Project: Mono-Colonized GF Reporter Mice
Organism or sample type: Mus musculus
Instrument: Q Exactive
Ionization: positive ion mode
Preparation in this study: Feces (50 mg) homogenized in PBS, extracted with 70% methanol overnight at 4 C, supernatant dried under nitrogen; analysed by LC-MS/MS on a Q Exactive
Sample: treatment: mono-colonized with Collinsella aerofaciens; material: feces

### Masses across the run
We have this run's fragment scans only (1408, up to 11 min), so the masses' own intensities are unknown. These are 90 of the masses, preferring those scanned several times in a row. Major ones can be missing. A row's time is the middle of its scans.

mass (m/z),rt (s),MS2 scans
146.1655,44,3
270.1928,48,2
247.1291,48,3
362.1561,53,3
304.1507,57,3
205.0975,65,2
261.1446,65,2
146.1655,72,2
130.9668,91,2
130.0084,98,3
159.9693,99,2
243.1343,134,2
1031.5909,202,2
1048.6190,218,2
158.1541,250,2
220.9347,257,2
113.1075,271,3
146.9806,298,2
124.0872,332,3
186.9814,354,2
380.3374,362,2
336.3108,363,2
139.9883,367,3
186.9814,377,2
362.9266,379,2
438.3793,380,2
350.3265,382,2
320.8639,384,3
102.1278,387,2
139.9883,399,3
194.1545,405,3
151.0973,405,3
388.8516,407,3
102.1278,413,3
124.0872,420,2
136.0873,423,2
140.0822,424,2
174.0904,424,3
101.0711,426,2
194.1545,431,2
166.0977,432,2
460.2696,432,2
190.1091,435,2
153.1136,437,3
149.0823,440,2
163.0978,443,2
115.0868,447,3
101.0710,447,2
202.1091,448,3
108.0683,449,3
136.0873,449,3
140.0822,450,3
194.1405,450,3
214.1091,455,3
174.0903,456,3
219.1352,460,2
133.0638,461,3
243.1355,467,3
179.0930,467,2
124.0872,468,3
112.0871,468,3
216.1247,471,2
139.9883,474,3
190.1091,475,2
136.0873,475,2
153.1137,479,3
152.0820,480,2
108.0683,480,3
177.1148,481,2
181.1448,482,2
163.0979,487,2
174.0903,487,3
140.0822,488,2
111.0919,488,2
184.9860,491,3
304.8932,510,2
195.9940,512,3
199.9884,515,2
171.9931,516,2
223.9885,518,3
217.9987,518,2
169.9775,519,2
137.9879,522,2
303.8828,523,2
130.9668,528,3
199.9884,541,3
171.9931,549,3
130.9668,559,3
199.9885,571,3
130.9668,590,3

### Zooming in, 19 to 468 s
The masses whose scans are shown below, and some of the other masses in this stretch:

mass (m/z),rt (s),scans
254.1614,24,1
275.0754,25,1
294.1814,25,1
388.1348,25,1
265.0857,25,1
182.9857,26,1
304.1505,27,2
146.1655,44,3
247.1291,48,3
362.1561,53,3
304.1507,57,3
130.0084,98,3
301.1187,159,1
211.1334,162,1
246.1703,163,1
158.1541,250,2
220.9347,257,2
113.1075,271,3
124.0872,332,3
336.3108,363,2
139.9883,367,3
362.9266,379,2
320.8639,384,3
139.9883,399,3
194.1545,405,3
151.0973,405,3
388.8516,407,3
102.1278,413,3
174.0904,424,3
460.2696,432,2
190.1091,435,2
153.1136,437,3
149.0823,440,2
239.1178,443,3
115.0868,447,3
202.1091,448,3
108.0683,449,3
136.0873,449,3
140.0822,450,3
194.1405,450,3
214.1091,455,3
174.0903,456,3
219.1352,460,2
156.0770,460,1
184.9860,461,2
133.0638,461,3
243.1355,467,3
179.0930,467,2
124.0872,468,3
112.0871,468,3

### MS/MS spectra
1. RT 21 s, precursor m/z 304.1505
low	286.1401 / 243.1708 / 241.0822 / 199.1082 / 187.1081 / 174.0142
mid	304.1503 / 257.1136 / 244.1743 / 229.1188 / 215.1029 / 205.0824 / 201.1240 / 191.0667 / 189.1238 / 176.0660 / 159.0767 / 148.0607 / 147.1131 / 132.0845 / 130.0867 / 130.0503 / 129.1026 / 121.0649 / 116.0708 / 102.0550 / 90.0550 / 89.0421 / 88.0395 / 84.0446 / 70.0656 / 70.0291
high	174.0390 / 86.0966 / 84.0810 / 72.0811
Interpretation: Ion C12H22N3O6+, likely [M+H]+ of C12H21N3O6; structure open. Estimated probability 0.99.
Assigned peaks:
  m/z 70.0291 C3H4NO+
  m/z 70.0656 C4H8N+
  m/z 72.0811 C4H10N+
  m/z 84.0446 C4H6NO+
  m/z 84.0810 C5H10N+
  m/z 86.0966 C5H12N+
  m/z 88.0395 C3H6NO2+
  m/z 90.0550 C3H8NO2+
  m/z 102.0550 C4H8NO2+
  m/z 116.0708 C5H10NO2+
  m/z 121.0649 C8H9O+
  m/z 129.1026 C6H13N2O+
  m/z 130.0503 C5H8NO3+
  m/z 130.0867 C6H12NO2+
  m/z 147.1131 C6H15N2O2+
  m/z 148.0607 C5H10NO4+
  m/z 159.0767 C6H11N2O3+
  m/z 174.0142 C4H4N3O5+
  m/z 176.0660 C5H10N3O4+
  m/z 187.1081 C8H15N2O3+
  m/z 189.1238 C8H17N2O3+
  m/z 191.0667 C6H11N2O5+
  m/z 199.1082 C9H15N2O3+
  m/z 201.1240 C9H17N2O3+
  m/z 205.0824 C7H13N2O5+
  m/z 215.1029 C9H15N2O4+
  m/z 229.1188 C10H17N2O4+
  m/z 241.0822 C10H13N2O5+
  m/z 257.1136 C11H17N2O5+
  m/z 286.1401 C12H20N3O5+
  m/z 304.1503 C12H22N3O6+ (precursor)

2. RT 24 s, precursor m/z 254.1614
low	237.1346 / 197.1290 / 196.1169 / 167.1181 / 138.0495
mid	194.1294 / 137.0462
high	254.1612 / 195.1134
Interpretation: [M+H]+ of C11H19N5O2; a weak lead is Verpacamide A, NC(N)=NCCCC1NC(=O)C2CCCN2C1=O or something close to it. Estimated probability 0.51.
Assigned peaks:
  m/z 137.0462 C5H5N4O+
  m/z 167.1181 C9H15N2O+
  m/z 194.1294 C10H16N3O+
  m/z 195.1134 C10H15N2O2+
  m/z 237.1346 C11H17N4O2+
  m/z 254.1612 C11H20N5O2+ (precursor)

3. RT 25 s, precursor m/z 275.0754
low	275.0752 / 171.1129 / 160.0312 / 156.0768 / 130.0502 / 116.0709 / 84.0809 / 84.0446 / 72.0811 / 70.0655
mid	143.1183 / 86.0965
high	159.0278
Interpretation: Likely Deoxyinosine, O=c1[nH]cnc2c1ncn2C1CC(O)C(CO)O1 (C10H12N4O4, [M+Na]+). Estimated probability 0.74.
Possible structures for C10H12N4O4 [M+Na]+ (probability):
  Deoxyinosine, O=c1[nH]cnc2c1ncn2C1CC(O)C(CO)O1, p=0.74
  none of these, p=0.26
Assigned peaks:
  m/z 70.0655 C4H8N+
  m/z 72.0811 C4H10N+
  m/z 84.0446 C4H6NO+
  m/z 84.0809 C5H10N+
  m/z 130.0502 C5H8NO3+
  m/z 159.0278 C5H4N4NaO+
  m/z 275.0752 C10H12N4NaO4+ (precursor)

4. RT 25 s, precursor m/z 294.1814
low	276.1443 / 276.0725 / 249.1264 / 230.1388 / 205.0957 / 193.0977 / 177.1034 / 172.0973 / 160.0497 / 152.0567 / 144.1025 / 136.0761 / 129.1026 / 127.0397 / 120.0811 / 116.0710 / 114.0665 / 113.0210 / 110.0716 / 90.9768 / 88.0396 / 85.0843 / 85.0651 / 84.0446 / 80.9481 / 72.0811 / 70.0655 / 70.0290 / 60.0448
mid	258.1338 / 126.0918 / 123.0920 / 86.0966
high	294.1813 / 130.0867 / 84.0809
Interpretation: Best ion formula, uncertain: C15H24N3O3+. Estimated probability 0.56.
Assigned peaks:
  m/z 60.0448 C2H6NO+
  m/z 70.0290 C3H4NO+
  m/z 70.0655 C4H8N+
  m/z 72.0811 C4H10N+
  m/z 84.0446 C4H6NO+
  m/z 84.0809 C5H10N+
  m/z 85.0651 C5H9O+
  m/z 86.0966 C5H12N+
  m/z 110.0716 C5H8N3+
  m/z 114.0665 C4H8N3O+
  m/z 116.0710 C5H10NO2+
  m/z 120.0811 C8H10N+
  m/z 123.0920 C7H11N2+
  m/z 126.0918 C7H12NO+
  m/z 127.0397 C6H7O3+
  m/z 129.1026 C6H13N2O+
  m/z 130.0867 C6H12NO2+
  m/z 136.0761 C8H10NO+
  m/z 144.1025 C7H14NO2+
  m/z 172.0973 C8H14NO3+
  m/z 177.1034 C10H13N2O+
  m/z 193.0977 C10H13N2O2+
  m/z 294.1813 C15H24N3O3+ (precursor)

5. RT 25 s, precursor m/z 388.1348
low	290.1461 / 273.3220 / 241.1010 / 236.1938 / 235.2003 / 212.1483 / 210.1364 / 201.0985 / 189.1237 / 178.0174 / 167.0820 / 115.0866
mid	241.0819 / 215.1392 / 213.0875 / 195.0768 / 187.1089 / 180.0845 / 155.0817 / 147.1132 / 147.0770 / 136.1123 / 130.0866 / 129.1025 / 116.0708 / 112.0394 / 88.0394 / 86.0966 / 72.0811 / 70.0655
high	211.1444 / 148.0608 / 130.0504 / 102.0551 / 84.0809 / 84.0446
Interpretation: Best ion formula, uncertain: C15H22N3O9+. Estimated probability 0.69.
Possible structures for C15H21N3O9 [M+H]+ (probability):
  O=C(O)CCC(NC(=O)C(CCC(=O)O)NC(=O)C1CCC(=O)N1)C(=O)O (in silico), p=0.11
  none of these, p=0.89
Assigned peaks:
  m/z 70.0655 C4H8N+
  m/z 72.0811 C4H10N+
  m/z 84.0446 C4H6NO+
  m/z 84.0809 C5H10N+
  m/z 86.0966 C5H12N+
  m/z 88.0394 C3H6NO2+
  m/z 102.0551 C4H8NO2+
  m/z 112.0394 C5H6NO2+
  m/z 115.0866 C5H11N2O+
  m/z 116.0708 C5H10NO2+
  m/z 129.1025 C6H13N2O+
  m/z 130.0504 C5H8NO3+
  m/z 130.0866 C6H12NO2+
  m/z 136.1123 C9H14N+
  m/z 147.0770 C5H11N2O3+
  m/z 147.1132 C6H15N2O2+
  m/z 148.0608 C5H10NO4+
  m/z 155.0817 C7H11N2O2+
  m/z 167.0820 C8H11N2O2+
  m/z 187.1089 C8H15N2O3+
  m/z 189.1237 C8H17N2O3+
  m/z 195.0768 C9H11N2O3+
  m/z 211.1444 C11H19N2O2+
  m/z 213.0875 C9H13N2O4+
  m/z 215.1392 C10H19N2O3+
  m/z 241.0819 C10H13N2O5+

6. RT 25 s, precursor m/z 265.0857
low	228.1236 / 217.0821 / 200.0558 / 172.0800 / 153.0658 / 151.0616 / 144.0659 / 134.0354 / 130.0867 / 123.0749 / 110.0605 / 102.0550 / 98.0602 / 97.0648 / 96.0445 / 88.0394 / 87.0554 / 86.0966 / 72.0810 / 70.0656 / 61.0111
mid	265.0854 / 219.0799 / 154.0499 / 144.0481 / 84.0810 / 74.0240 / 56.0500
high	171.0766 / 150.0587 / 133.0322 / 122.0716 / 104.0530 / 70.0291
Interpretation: Likely CSCCC(NC(=O)CC(N)C(=O)O)C(=O)O (C9H16N2O5S, [M+H]+). Estimated probability 0.78.
Possible structures for C9H16N2O5S [M+H]+ (probability):
  CSCCC(NC(=O)CC(N)C(=O)O)C(=O)O, p=0.78
  none of these, p=0.22
Assigned peaks:
  m/z 56.0500 C3H6N+
  m/z 61.0111 C2H5S+
  m/z 70.0291 C3H4NO+
  m/z 70.0656 C4H8N+
  m/z 72.0810 C4H10N+
  m/z 74.0240 C2H4NO2+
  m/z 84.0810 C5H10N+
  m/z 86.0966 C5H12N+
  m/z 87.0554 C3H7N2O+
  m/z 88.0394 C3H6NO2+
  m/z 98.0602 C5H8NO+
  m/z 102.0550 C4H8NO2+
  m/z 104.0530 C4H10NS+
  m/z 130.0867 C6H12NO2+
  m/z 133.0322 C5H9O2S+ from *C(CCSC)C(=O)O
  m/z 144.0481 C6H10NOS+
  m/z 144.0659 C6H10NO3+
  m/z 150.0587 C5H12NO2S+ from *NC(CCSC)C(=O)O
  m/z 154.0499 C7H8NO3+
  m/z 171.0766 C7H11N2O3+
  m/z 217.0821 C8H13N2O5+
  m/z 219.0799 C8H15N2O3S+
  m/z 265.0854 C9H17N2O5S+ (precursor)

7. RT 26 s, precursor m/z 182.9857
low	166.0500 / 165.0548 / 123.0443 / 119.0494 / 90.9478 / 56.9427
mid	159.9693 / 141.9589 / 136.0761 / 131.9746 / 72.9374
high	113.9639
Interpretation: Likely inorganic or metal-containing ion. Estimated probability 0.80.

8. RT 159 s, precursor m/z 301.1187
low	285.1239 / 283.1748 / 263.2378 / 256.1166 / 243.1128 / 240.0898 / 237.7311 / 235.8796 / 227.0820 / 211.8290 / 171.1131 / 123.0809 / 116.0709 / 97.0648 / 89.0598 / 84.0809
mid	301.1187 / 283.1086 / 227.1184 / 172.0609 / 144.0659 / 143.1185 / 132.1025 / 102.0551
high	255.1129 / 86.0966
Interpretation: Ion formula C16H17N2O4+; adduct and structure open. Estimated probability 0.99.
Assigned peaks:
  m/z 84.0809 C5H10N+
  m/z 97.0648 C6H9O+
  m/z 102.0551 C4H8NO2+
  m/z 116.0709 C5H10NO2+
  m/z 123.0809 C8H11O+
  m/z 144.0659 C6H10NO3+
  m/z 172.0609 C7H10NO4+
  m/z 227.0820 C13H11N2O2+
  m/z 227.1184 C14H15N2O+
  m/z 243.1128 C14H15N2O2+
  m/z 255.1129 C15H15N2O2+
  m/z 283.1086 C16H15N2O3+
  m/z 301.1187 C16H17N2O4+ (precursor)

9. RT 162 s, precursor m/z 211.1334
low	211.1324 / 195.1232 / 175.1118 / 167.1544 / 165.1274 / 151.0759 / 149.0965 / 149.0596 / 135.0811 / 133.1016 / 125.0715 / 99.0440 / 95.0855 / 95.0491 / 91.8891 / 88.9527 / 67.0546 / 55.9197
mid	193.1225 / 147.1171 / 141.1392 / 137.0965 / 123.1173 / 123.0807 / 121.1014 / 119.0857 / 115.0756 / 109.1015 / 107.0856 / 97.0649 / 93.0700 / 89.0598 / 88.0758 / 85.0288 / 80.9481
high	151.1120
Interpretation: Ion formula C12H19O3+; adduct and structure open. Estimated probability 1.00.
Assigned peaks:
  m/z 67.0546 C5H7+
  m/z 85.0288 C4H5O2+
  m/z 93.0700 C7H9+
  m/z 95.0491 C6H7O+
  m/z 95.0855 C7H11+
  m/z 97.0649 C6H9O+
  m/z 99.0440 C5H7O2+
  m/z 107.0856 C8H11+
  m/z 109.1015 C8H13+
  m/z 115.0756 C6H11O2+
  m/z 119.0857 C9H11+
  m/z 121.1014 C9H13+
  m/z 123.0807 C8H11O+
  m/z 123.1173 C9H15+
  m/z 133.1016 C10H13+
  m/z 135.0811 C9H11O+
  m/z 137.0965 C9H13O+
  m/z 147.1171 C11H15+
  m/z 149.0596 C9H9O2+
  m/z 149.0965 C10H13O+
  m/z 151.0759 C9H11O2+
  m/z 151.1120 C10H15O+
  m/z 165.1274 C11H17O+
  m/z 175.1118 C12H15O+
  m/z 193.1225 C12H17O2+
  m/z 211.1324 C12H19O3+ (precursor)

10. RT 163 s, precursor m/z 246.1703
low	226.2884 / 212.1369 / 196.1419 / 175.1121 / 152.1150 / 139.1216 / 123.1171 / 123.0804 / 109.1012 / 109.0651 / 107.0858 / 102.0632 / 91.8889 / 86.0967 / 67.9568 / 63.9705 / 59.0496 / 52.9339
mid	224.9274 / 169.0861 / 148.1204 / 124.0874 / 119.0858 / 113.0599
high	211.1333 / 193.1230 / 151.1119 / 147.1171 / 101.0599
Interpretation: Ion C12H24NO4+, likely [M+NH4]+ of C12H20O4; structure open. Estimated probability 0.95.
Assigned peaks:
  m/z 59.0496 C3H7O+
  m/z 101.0599 C5H9O2+
  m/z 107.0858 C8H11+
  m/z 109.0651 C7H9O+
  m/z 109.1012 C8H13+
  m/z 113.0599 C6H9O2+
  m/z 119.0858 C9H11+
  m/z 123.0804 C8H11O+
  m/z 123.1171 C9H15+
  m/z 147.1171 C11H15+
  m/z 151.1119 C10H15O+
  m/z 169.0861 C9H13O3+
  m/z 175.1121 C12H15O+
  m/z 193.1230 C12H17O2+
  m/z 211.1333 C12H19O3+

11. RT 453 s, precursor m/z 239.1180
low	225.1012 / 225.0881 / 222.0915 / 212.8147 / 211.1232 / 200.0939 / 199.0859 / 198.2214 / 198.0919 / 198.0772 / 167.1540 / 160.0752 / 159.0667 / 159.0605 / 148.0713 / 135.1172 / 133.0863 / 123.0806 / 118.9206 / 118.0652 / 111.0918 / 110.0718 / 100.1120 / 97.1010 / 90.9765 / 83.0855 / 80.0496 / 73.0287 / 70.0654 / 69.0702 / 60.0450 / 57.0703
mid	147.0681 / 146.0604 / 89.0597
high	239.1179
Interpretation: Ion C15H15N2O+, likely [M+H]+ of C15H14N2O; structure open. This scan alone may not settle the call. Estimated probability 0.72.
Assigned peaks:
  m/z 57.0703 C4H9+
  m/z 60.0450 C2H6NO+
  m/z 69.0702 C5H9+
  m/z 70.0654 C4H8N+
  m/z 80.0496 C5H6N+
  m/z 118.0652 C8H8N+
  m/z 123.0806 C8H11O+
  m/z 146.0604 C9H8NO+
  m/z 147.0681 C9H9NO+•
  m/z 160.0752 C10H10NO+
  m/z 198.0919 C13H12NO+
  m/z 199.0859 C12H11N2O+
  m/z 200.0939 C12H12N2O+•
  m/z 211.1232 C14H15N2+
  m/z 222.0915 C15H12NO+
  m/z 239.1179 C15H15N2O+ (precursor)

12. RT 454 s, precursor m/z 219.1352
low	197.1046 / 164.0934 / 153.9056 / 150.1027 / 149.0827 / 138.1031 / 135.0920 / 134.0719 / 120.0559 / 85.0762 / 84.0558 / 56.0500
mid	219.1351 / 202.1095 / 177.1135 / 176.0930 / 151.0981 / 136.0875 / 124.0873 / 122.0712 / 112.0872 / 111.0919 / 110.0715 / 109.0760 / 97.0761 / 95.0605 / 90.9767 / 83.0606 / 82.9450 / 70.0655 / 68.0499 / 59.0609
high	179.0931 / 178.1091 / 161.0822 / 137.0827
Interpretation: Ion formula C10H15N6+; adduct and structure open. This scan alone may not settle the call. Estimated probability 0.95.
Assigned peaks:
  m/z 56.0500 C3H6N+
  m/z 59.0609 C2H7N2+
  m/z 68.0499 C4H6N+
  m/z 70.0655 C4H8N+
  m/z 83.0606 C4H7N2+
  m/z 84.0558 C3H6N3+
  m/z 85.0762 C4H9N2+
  m/z 95.0605 C5H7N2+
  m/z 97.0761 C5H9N2+
  m/z 109.0760 C6H9N2+
  m/z 110.0715 C5H8N3+
  m/z 111.0919 C6H11N2+
  m/z 112.0872 C5H10N3+
  m/z 120.0559 C6H6N3+
  m/z 122.0712 C6H8N3+
  m/z 124.0873 C6H10N3+
  m/z 134.0719 C7H8N3+
  m/z 135.0920 C8H11N2+
  m/z 136.0875 C7H10N3+
  m/z 137.0827 C6H9N4+
  m/z 138.1031 C7H12N3+
  m/z 149.0827 C7H9N4+
  m/z 150.1027 C8H12N3+
  m/z 151.0981 C7H11N4+
  m/z 161.0822 C8H9N4+
  m/z 164.0934 C7H10N5+
  m/z 176.0930 C8H10N5+
  m/z 178.1091 C8H12N5+
  m/z 202.1095 C10H12N5+
  m/z 219.1351 C10H15N6+ (precursor)

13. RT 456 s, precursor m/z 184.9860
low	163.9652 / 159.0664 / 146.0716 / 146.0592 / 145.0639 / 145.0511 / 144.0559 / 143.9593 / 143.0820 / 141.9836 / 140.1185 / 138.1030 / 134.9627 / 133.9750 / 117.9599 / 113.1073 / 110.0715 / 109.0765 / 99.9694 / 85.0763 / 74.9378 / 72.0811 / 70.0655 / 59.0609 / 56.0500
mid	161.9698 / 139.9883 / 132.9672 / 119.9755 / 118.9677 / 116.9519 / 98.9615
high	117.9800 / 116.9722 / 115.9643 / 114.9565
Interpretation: Likely inorganic or metal-containing ion. This scan alone may not settle the call. Estimated probability 0.78.

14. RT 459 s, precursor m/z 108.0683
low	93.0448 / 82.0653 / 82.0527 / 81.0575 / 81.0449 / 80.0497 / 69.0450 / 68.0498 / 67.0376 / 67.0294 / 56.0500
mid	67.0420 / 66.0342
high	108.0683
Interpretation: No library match. No formula scored well. Neutral losses: HCN to 81.0575. Small ions: 93.0448 C5H5N2+, 80.0497 C5H6N+, 68.0498 C4H6N+, 67.0294 C3H3N2+, 66.0342 C4H4N+.

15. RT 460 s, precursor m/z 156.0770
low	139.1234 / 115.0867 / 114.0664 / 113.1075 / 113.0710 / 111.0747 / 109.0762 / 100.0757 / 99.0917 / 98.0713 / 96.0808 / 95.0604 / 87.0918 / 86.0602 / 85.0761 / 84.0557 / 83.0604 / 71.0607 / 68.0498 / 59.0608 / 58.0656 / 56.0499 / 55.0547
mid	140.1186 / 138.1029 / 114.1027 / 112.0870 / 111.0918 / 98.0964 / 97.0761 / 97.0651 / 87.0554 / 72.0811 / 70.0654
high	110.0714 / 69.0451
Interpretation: [M+H]+ of C6H9N3O2; best candidate, uncertain: histidine, NC(Cc1c[nH]cn1)C(=O)O. Estimated probability 0.63.
Possible structures for C6H9N3O2 [M+H]+ (probability):
  histidine, NC(Cc1c[nH]cn1)C(=O)O, p=0.63
  none of these, p=0.37
Assigned peaks:
  m/z 55.0547 C4H7+
  m/z 56.0499 C3H6N+
  m/z 58.0656 C3H8N+
  m/z 59.0608 C2H7N2+
  m/z 68.0498 C4H6N+
  m/z 69.0451 C3H5N2+
  m/z 70.0654 C4H8N+
  m/z 71.0607 C3H7N2+
  m/z 72.0811 C4H10N+
  m/z 83.0604 C4H7N2+
  m/z 84.0557 C3H6N3+
  m/z 85.0761 C4H9N2+
  m/z 86.0602 C4H8NO+
  m/z 87.0554 C3H7N2O+
  m/z 95.0604 C5H7N2+
  m/z 97.0761 C5H9N2+
  m/z 98.0713 C4H8N3+
  m/z 110.0714 C5H8N3+
  m/z 112.0870 C5H10N3+
  m/z 113.0710 C5H9N2O+
  m/z 114.0664 C4H8N3O+

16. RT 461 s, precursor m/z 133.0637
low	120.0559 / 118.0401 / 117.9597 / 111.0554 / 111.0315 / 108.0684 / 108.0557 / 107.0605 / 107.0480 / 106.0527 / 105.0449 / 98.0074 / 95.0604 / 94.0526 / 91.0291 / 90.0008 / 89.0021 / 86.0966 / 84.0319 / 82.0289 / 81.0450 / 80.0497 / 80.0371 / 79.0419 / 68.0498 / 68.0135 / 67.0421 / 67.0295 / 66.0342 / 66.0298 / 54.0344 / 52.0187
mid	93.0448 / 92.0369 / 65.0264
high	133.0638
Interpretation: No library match. No formula scored well. Neutral losses: HCN to 106.0527. Small ions: 120.0559 C6H6N3+, 118.0401 C6H4N3+, 105.0449 C6H5N2+, 93.0448 C5H5N2+, 91.0291 C5H3N2+, 66.0342 C4H4N+.

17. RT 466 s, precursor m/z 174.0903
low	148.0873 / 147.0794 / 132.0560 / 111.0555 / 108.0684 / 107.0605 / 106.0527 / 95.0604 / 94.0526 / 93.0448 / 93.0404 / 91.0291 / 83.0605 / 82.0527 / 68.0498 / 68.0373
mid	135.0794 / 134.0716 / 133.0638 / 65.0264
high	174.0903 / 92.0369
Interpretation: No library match. No formula scored well. Neutral losses: HCN to 147.0794. Small ions: 134.0716 C7H8N3+, 132.0560 C7H6N3+.

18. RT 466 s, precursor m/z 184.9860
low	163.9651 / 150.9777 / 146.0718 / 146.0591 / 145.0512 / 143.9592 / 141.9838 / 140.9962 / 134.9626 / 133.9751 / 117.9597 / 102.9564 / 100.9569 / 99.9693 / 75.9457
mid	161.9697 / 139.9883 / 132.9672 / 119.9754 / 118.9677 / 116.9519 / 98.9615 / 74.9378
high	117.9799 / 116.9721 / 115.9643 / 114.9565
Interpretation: Likely inorganic or metal-containing ion. Estimated probability 0.80.

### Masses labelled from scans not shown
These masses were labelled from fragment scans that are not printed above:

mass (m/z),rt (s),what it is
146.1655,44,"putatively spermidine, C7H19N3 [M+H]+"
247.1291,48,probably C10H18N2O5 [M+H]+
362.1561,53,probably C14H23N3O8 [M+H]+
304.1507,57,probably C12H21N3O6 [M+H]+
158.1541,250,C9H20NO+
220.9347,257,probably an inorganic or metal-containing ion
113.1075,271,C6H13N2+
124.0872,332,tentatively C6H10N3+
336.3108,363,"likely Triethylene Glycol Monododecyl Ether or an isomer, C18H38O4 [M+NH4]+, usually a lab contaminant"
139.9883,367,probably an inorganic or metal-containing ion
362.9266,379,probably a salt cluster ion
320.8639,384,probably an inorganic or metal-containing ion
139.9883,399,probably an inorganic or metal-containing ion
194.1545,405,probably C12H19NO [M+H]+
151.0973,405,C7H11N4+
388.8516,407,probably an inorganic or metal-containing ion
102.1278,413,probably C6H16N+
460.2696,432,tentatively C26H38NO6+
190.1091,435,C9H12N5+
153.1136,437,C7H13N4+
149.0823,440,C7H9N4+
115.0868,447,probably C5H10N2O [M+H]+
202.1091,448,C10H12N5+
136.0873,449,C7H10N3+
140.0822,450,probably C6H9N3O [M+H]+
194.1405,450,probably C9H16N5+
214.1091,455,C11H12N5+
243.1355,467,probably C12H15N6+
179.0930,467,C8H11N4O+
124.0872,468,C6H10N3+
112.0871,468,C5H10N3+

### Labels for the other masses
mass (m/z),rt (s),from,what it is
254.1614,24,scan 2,"tentatively Verpacamide A or an isomer, C11H19N5O2 [M+H]+"
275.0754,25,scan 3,"likely Deoxyinosine, C10H12N4O4 [M+Na]+"
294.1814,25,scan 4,tentatively C15H24N3O3+
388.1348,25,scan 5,tentatively C15H22N3O9+
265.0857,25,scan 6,"likely CSCCC(NC(=O)CC(N)C(=O)O)C(=O)O, C9H16N2O5S [M+H]+"
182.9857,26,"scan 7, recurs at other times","probably an inorganic or metal-containing ion (perhaps background, or a peak's tail)"
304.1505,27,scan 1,probably C12H21N3O6 [M+H]+
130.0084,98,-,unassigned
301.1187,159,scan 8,C16H17N2O4+
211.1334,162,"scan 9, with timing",probably [M+H-H2O]+ of the molecule that gives 246.1703 (C12H20O4)
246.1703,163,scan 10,probably C12H20O4 [M+NH4]+
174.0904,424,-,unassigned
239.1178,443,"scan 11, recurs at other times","probably C15H14N2O [M+H]+ (perhaps background, or a peak's tail)"
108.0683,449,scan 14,unassigned
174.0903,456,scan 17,unassigned
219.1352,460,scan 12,probably C10H15N6+
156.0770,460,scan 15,"tentatively histidine, C6H9N3O2 [M+H]+"
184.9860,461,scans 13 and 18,probably an inorganic or metal-containing ion
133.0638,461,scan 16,unassigned

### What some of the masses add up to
- At 163 s, 2 masses probably come from one molecule, C12H20O4: 246.1703 [M+NH4]+ and 211.1334 [M+H-H2O]+.